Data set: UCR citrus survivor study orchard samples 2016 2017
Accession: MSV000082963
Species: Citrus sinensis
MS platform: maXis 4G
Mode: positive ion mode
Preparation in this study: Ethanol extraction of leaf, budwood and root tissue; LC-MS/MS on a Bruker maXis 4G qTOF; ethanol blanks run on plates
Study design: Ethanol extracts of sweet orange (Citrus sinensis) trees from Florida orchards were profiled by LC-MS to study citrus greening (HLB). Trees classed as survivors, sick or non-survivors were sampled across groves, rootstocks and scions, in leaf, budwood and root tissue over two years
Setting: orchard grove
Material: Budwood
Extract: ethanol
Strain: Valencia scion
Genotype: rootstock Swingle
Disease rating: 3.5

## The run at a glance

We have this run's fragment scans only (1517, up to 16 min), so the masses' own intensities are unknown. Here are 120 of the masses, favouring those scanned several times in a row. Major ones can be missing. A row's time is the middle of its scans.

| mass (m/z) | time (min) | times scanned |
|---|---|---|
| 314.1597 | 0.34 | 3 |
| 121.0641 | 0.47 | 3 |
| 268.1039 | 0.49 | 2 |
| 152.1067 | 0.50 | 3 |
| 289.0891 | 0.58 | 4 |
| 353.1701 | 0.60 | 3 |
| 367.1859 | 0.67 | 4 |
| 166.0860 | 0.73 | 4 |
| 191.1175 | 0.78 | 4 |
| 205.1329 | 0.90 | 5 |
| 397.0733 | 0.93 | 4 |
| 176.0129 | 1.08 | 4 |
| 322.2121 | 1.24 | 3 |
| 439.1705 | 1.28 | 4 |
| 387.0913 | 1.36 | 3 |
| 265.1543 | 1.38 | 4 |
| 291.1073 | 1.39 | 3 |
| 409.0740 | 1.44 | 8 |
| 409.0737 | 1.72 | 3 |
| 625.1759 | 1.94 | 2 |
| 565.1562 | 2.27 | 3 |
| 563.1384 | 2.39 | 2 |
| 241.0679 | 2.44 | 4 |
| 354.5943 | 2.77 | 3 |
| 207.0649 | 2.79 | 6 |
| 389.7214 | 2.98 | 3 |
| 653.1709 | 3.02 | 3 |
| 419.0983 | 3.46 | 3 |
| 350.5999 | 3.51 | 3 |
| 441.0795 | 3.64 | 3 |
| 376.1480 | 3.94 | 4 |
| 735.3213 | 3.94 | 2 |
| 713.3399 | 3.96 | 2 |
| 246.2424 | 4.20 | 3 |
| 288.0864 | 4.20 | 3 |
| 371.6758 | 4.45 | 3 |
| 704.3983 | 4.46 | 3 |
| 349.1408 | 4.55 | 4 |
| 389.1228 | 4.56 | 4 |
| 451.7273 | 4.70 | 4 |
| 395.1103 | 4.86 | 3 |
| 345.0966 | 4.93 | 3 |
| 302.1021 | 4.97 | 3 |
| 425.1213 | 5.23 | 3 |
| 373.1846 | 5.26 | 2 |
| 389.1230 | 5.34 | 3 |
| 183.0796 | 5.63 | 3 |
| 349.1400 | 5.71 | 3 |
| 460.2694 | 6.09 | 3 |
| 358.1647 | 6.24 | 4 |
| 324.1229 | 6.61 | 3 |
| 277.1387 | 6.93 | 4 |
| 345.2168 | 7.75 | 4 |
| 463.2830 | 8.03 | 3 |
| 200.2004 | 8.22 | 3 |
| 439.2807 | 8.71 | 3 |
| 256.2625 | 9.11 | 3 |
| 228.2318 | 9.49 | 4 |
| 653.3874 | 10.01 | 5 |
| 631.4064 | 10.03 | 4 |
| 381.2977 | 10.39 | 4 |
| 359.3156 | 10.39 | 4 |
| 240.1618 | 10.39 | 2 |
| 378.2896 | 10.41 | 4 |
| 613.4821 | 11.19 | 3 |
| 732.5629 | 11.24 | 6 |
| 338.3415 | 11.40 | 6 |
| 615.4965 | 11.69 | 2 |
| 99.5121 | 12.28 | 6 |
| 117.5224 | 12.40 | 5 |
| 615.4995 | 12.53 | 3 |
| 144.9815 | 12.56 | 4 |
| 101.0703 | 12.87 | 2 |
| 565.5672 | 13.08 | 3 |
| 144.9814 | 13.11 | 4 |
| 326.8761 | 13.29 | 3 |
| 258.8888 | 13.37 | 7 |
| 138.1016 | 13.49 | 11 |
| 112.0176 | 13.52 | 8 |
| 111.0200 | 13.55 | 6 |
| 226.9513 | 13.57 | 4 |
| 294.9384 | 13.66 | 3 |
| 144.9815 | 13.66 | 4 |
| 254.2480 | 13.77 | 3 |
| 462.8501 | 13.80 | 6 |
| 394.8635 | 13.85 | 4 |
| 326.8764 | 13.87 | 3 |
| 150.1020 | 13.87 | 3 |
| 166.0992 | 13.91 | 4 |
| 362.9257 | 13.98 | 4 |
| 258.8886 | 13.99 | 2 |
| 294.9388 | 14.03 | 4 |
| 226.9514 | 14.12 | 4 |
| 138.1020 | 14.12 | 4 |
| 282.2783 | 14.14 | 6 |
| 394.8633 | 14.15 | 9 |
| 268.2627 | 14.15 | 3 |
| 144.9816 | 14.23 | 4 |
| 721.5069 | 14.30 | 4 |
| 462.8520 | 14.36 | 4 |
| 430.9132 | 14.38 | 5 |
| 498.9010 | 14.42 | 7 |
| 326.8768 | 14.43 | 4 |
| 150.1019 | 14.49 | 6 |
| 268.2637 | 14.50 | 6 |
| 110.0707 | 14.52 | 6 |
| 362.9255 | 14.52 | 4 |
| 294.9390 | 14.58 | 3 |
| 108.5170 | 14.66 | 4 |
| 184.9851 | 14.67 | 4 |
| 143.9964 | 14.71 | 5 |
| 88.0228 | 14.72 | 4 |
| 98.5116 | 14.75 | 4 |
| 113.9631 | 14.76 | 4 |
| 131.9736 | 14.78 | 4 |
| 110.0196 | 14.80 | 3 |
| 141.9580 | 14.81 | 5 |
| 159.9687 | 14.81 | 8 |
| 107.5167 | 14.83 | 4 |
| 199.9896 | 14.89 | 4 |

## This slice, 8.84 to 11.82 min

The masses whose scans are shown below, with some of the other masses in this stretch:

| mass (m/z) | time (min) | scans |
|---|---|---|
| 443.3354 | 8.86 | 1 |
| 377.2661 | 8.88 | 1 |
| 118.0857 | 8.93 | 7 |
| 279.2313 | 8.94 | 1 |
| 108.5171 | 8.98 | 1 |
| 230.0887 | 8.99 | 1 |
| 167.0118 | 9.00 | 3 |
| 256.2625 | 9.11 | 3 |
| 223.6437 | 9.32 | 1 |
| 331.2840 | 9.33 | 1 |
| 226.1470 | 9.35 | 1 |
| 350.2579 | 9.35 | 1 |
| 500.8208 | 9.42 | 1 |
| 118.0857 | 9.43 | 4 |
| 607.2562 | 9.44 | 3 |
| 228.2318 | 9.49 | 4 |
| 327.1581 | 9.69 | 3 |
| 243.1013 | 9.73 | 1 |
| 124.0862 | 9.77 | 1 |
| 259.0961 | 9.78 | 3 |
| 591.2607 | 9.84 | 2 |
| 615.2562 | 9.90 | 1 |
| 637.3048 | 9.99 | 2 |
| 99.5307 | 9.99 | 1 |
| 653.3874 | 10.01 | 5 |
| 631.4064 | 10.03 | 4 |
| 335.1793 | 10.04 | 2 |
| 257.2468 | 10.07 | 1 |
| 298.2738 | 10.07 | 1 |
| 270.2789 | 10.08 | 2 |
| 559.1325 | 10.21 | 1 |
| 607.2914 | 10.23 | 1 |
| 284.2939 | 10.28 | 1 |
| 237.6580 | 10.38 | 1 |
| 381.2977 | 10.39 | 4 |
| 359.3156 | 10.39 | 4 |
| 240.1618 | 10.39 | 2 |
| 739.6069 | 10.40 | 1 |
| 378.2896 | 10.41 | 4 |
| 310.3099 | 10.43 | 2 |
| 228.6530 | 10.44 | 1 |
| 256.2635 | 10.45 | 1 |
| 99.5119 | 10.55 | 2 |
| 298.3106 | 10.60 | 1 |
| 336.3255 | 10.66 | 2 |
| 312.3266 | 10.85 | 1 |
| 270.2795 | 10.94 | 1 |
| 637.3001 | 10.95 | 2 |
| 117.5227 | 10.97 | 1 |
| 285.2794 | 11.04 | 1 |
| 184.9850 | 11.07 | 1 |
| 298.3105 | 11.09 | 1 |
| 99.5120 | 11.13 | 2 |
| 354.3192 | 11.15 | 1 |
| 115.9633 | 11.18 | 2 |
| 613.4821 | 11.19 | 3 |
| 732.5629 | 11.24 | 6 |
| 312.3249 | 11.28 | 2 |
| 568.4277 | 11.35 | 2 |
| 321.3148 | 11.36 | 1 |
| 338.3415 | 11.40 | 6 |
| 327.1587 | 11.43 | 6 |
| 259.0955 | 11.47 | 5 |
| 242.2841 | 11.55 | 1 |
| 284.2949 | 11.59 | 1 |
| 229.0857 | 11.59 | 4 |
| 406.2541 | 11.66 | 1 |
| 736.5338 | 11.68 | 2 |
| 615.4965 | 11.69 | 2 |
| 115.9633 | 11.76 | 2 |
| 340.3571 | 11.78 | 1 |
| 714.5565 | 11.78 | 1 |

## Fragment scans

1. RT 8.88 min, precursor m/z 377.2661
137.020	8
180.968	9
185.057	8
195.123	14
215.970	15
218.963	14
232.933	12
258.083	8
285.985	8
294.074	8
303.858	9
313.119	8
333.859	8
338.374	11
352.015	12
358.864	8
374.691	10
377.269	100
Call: Ion formula probably C21H38NaO4+. This ion alone may not settle the call.

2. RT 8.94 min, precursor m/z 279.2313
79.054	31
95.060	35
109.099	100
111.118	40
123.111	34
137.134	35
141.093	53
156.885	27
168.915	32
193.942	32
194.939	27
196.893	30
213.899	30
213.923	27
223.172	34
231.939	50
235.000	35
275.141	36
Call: Low-mass fragments fit 111.118 C8H15+.

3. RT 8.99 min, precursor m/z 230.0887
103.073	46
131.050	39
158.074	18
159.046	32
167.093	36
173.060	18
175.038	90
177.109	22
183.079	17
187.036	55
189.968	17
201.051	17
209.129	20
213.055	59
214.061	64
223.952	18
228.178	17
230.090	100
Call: Ion formula probably C14H13O3+. The selected precursor is its M+1 isotope peak.

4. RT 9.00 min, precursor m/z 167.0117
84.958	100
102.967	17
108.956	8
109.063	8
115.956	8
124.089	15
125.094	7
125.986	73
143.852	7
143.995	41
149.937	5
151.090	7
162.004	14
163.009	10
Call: Likely inorganic or metal-containing ion. Estimated probability 0.80.

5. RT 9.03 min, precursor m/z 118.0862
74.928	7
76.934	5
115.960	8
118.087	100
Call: Ion formula probably C5H12NO2+.

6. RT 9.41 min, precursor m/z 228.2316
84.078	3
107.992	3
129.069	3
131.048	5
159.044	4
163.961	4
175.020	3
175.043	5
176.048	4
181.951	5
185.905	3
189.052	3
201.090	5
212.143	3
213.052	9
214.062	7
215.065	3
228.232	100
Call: Composition C14H30NO+; not identified further. This scan alone may not settle the call.

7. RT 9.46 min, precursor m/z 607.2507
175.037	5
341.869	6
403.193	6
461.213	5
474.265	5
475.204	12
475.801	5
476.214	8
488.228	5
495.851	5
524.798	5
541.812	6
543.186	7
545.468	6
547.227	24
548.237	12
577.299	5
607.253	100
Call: Ion formula probably C32H40NaO10+.

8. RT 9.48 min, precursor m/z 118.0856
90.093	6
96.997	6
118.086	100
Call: Composition C5H12NO2+; not identified further. This scan alone may not settle the call.

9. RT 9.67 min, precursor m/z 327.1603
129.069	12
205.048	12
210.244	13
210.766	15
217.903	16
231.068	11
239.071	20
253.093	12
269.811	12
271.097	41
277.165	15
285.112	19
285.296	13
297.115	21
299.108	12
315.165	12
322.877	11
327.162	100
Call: Composition C20H23O4+; not identified further. This scan alone may not settle the call.

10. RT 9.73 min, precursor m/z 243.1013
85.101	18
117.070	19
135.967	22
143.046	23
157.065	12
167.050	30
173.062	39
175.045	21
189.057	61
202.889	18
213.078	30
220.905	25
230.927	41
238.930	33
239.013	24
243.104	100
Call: Composition C15H15O3+; not identified further. This scan alone may not settle the call.

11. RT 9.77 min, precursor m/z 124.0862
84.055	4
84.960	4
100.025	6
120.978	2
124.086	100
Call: Ion formula probably C6H10N3+. This scan alone may not settle the call.

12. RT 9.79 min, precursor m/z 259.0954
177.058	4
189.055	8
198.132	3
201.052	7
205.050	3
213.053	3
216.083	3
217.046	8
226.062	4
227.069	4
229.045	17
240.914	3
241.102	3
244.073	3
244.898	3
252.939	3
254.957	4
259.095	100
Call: Ion formula probably C15H15O4+.

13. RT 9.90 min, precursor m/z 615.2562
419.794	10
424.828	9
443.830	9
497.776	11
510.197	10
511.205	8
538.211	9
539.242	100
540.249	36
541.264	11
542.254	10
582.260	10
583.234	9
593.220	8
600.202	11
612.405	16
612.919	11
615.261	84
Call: Ion formula probably C34H40NaO9+. This scan alone may not settle the call. Estimated probability 0.82.
Annotated peaks: 511.205 C30H32NaO6+ | 583.234 C33H36NaO8+ (loss of CH4O) | 615.261 C34H40NaO9+ (precursor)

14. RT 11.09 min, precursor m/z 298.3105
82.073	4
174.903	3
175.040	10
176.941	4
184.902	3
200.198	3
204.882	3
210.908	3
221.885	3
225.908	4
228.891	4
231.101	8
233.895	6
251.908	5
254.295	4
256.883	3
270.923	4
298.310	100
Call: Ion formula probably C19H40NO+.

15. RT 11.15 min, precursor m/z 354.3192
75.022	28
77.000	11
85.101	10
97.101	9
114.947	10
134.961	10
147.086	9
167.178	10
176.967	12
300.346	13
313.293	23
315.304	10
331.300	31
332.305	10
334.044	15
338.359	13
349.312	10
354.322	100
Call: Low-mass fragments fit 167.178 C12H23+, 97.101 C7H13+, 85.101 C6H13+.

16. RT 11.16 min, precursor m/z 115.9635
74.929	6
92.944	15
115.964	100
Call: Likely inorganic or metal-containing ion. This scan alone may not settle the call. Estimated probability 0.77.

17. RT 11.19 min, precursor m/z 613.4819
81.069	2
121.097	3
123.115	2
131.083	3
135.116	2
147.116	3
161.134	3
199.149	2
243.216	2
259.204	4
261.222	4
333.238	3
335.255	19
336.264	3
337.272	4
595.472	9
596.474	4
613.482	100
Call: Ion formula probably C39H65O5+.
Annotated peaks: 81.069 C6H9+ | 135.116 C10H15+ | 147.116 C11H15+ | 161.134 C12H17+ | 199.149 C15H19+ | 259.204 C18H27O+ | 261.222 C18H29O+ | 335.255 C21H35O3+ | 337.272 C21H37O3+ | 595.472 C39H63O4+ (loss of H2O) | 613.482 C39H65O5+ (precursor)

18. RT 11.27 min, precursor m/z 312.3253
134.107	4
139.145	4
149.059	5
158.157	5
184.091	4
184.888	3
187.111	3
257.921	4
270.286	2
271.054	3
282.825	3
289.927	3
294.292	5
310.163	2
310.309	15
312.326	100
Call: Ion formula probably C20H42NO+. This scan alone may not settle the call.

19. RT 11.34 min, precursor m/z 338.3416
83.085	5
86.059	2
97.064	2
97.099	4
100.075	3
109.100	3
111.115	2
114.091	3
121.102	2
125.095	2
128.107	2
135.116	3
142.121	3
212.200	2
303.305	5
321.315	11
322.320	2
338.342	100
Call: Lipid FA 22:1 amide (C22H43NO, [M+H]+), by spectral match. Compound class: fatty acid amide.
Annotated peaks: 83.085 C6H11+ | 86.059 C4H8NO+ | 97.064 C6H9O+ | 100.075 C5H10NO+ | 109.100 C8H13+ | 111.115 C8H15+ | 114.091 C6H12NO+ | 121.102 C9H13+ | 125.095 C8H13O+ | 128.107 C7H14NO+ | 135.116 C10H15+ | 142.121 C8H16NO+ | 212.200 C13H26NO+ | 303.305 C22H39+ (loss of H2O + NH3) | 321.315 C22H41O+ (loss of NH3) | 338.342 C22H44NO+ (precursor)

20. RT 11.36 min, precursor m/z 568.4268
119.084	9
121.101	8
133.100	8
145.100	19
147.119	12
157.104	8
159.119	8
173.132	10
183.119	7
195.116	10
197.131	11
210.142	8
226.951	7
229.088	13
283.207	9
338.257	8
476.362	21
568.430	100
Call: Low-mass fragments fit 121.101 C9H13+.

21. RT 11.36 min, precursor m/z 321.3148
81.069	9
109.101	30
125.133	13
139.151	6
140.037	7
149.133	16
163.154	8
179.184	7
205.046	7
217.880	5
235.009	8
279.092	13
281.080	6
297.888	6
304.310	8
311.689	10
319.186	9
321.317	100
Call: Elutes with scan 19, and the two masses fit one molecule, C22H43NO, as [M+H]+ there and [M+H-NH3]+ here. That would make the ion C22H41O+.

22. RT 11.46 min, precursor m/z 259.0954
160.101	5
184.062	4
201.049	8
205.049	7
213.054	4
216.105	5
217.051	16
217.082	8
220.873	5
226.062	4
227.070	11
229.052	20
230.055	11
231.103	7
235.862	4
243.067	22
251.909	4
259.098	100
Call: Composition C15H15O4+; not identified further.

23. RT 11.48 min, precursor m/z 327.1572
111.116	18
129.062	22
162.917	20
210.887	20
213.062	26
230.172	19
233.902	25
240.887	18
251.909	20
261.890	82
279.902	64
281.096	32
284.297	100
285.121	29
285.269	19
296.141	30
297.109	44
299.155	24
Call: Ion formula probably C20H23O4+. This scan alone may not settle the call.

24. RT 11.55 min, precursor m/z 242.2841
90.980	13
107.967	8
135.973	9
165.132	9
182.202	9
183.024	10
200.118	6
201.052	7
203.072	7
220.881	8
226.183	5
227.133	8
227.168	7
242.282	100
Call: Ion formula probably C16H36N+.

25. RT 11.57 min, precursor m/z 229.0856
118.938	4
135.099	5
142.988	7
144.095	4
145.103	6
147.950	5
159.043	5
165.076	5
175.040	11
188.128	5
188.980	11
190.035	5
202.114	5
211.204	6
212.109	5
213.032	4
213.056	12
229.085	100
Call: Ion formula probably C14H13O3+.

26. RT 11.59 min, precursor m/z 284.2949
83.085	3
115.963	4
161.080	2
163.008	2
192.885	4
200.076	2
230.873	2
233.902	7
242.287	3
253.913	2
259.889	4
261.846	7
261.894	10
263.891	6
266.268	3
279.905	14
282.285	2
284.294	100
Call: Ion formula probably C18H38NO+.

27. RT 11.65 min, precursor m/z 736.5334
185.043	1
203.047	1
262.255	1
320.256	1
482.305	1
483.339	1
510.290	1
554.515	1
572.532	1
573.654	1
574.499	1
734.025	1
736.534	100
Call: Ion formula probably C40H75NNaO9+. This scan alone may not settle the call. Estimated probability 0.71.
Annotated peaks: 185.043 C8H9O5+ | 262.255 C18H32N+ | 482.305 C24H45NNaO7+ | 554.515 C34H68NO4+ | 736.534 C40H75NNaO9+ (precursor)

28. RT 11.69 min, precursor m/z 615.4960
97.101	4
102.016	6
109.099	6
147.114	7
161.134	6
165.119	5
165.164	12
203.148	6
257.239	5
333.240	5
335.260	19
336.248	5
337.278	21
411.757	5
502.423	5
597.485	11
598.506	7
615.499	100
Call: Composition C39H67O5+; not identified further. This scan alone may not settle the call.

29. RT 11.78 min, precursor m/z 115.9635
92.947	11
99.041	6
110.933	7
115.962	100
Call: Likely inorganic or metal-containing ion. This scan alone may not settle the call. Estimated probability 0.76.

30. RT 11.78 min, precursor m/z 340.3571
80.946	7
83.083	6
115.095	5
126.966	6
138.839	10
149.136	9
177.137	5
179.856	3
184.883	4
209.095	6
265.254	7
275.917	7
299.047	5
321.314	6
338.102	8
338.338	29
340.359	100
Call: Ion formula probably C22H46NO+. This spectrum alone may not be enough to confirm it.

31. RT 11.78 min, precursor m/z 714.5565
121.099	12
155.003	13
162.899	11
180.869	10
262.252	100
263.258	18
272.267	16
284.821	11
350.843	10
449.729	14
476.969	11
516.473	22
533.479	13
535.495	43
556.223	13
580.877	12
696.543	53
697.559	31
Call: A weak lead: HexCer 34:2;O3, C40H75NO9, [M+H]+. This scan alone may not settle the call. Estimated probability 0.67.
Annotated peaks: 262.252 C18H32N+ | 533.479 C31H65O6+ | 696.543 C40H74NO8+ (loss of H2O)

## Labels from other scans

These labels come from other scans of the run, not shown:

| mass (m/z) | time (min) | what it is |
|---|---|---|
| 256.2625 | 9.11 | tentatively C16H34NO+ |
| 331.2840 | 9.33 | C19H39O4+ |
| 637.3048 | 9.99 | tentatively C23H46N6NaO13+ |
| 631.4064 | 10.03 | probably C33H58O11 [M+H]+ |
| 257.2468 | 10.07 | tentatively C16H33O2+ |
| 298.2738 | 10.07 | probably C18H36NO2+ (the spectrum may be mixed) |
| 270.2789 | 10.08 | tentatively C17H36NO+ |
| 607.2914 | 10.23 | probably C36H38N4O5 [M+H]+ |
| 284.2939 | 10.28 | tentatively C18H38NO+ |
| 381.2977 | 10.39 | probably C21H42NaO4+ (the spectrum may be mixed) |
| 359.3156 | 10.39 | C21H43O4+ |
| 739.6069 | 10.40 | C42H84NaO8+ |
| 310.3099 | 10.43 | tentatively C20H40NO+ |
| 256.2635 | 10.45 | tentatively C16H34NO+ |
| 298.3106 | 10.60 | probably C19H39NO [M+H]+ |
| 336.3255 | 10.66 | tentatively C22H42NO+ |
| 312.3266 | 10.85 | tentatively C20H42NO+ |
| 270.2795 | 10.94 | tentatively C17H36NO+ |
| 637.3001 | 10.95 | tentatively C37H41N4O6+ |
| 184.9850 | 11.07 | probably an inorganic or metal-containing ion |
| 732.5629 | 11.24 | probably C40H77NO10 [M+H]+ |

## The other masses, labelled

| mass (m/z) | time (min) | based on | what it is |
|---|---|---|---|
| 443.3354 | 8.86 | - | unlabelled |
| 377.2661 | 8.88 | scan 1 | tentatively C21H38NaO4+ |
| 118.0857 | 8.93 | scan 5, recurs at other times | tentatively C5H12NO2+ (perhaps background, or a peak's tail) |
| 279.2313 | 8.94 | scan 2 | unlabelled |
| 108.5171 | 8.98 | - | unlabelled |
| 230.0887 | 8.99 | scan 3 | perhaps an isotope peak of C14H13O3+ |
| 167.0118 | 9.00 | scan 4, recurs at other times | probably an inorganic or metal-containing ion (perhaps background, or a peak's tail) |
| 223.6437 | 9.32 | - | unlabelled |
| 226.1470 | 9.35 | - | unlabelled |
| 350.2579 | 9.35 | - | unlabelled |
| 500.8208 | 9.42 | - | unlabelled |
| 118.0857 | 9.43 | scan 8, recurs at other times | probably C5H12NO2+ (perhaps background, or a peak's tail) |
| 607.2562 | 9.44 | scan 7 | tentatively C32H40NaO10+ |
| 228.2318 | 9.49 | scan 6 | probably C14H30NO+ |
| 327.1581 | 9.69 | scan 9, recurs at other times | probably C20H23O4+ (perhaps background, or a peak's tail) |
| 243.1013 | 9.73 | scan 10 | probably C15H15O3+ |
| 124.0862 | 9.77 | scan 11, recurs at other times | tentatively C6H10N3+ (perhaps background, or a peak's tail) |
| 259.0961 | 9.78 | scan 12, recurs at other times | tentatively C15H15O4+ (perhaps background, or a peak's tail) |
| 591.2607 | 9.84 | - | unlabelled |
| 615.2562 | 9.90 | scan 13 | tentatively C34H40NaO9+ |
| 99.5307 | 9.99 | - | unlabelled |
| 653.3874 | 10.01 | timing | probably [M+Na]+ of the molecule that gives 631.4064 (C33H58O11) |
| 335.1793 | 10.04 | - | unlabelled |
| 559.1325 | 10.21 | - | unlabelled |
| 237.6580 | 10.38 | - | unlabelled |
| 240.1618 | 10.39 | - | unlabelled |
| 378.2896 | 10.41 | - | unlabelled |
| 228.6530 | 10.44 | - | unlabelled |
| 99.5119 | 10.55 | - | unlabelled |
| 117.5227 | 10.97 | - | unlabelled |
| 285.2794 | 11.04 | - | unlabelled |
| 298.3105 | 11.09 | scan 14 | tentatively C19H40NO+ |
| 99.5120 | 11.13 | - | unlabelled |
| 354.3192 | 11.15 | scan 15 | unlabelled |
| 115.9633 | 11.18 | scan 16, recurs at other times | probably an inorganic or metal-containing ion (perhaps background, or a peak's tail) |
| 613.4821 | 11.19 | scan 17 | tentatively C39H65O5+ |
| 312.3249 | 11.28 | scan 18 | tentatively C20H42NO+ |
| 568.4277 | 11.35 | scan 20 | unlabelled |
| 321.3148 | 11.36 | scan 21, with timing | probably [M+H-NH3]+ of the molecule that gives 338.3415 (putatively FA 22:1 amide), usually a lab contaminant |
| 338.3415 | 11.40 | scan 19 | putatively FA 22:1 amide, C22H43NO [M+H]+, usually a lab contaminant |
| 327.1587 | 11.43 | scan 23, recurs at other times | tentatively C20H23O4+ (perhaps background, or a peak's tail) |
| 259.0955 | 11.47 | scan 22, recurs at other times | probably C15H15O4+ (perhaps background, or a peak's tail) |
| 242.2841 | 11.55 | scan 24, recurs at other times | tentatively C16H36N+ (perhaps background, or a peak's tail) |
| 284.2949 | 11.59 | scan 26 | tentatively C18H38NO+ |
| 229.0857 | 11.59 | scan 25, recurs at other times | tentatively C14H13O3+ (perhaps background, or a peak's tail) |
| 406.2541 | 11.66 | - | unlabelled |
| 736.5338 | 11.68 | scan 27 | tentatively C40H75NNaO9+ |
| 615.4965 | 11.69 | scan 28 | probably C39H67O5+ |
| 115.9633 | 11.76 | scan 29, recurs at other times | probably an inorganic or metal-containing ion (perhaps background, or a peak's tail) |
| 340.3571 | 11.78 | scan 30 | tentatively C22H46NO+ |
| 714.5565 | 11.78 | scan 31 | tentatively HexCer 34:2;O3, C40H75NO9 [M+H]+ |

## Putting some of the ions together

- At 10.03 min, 2 masses probably come from one molecule, C33H58O11: 631.4064 [M+H]+ and 653.3874 [M+Na]+.
- At 11.40 min, 2 masses probably come from one molecule, putatively FA 22:1 amide (C22H43NO), usually a lab contaminant: 338.3415 [M+H]+ and 321.3148 [M+H-NH3]+.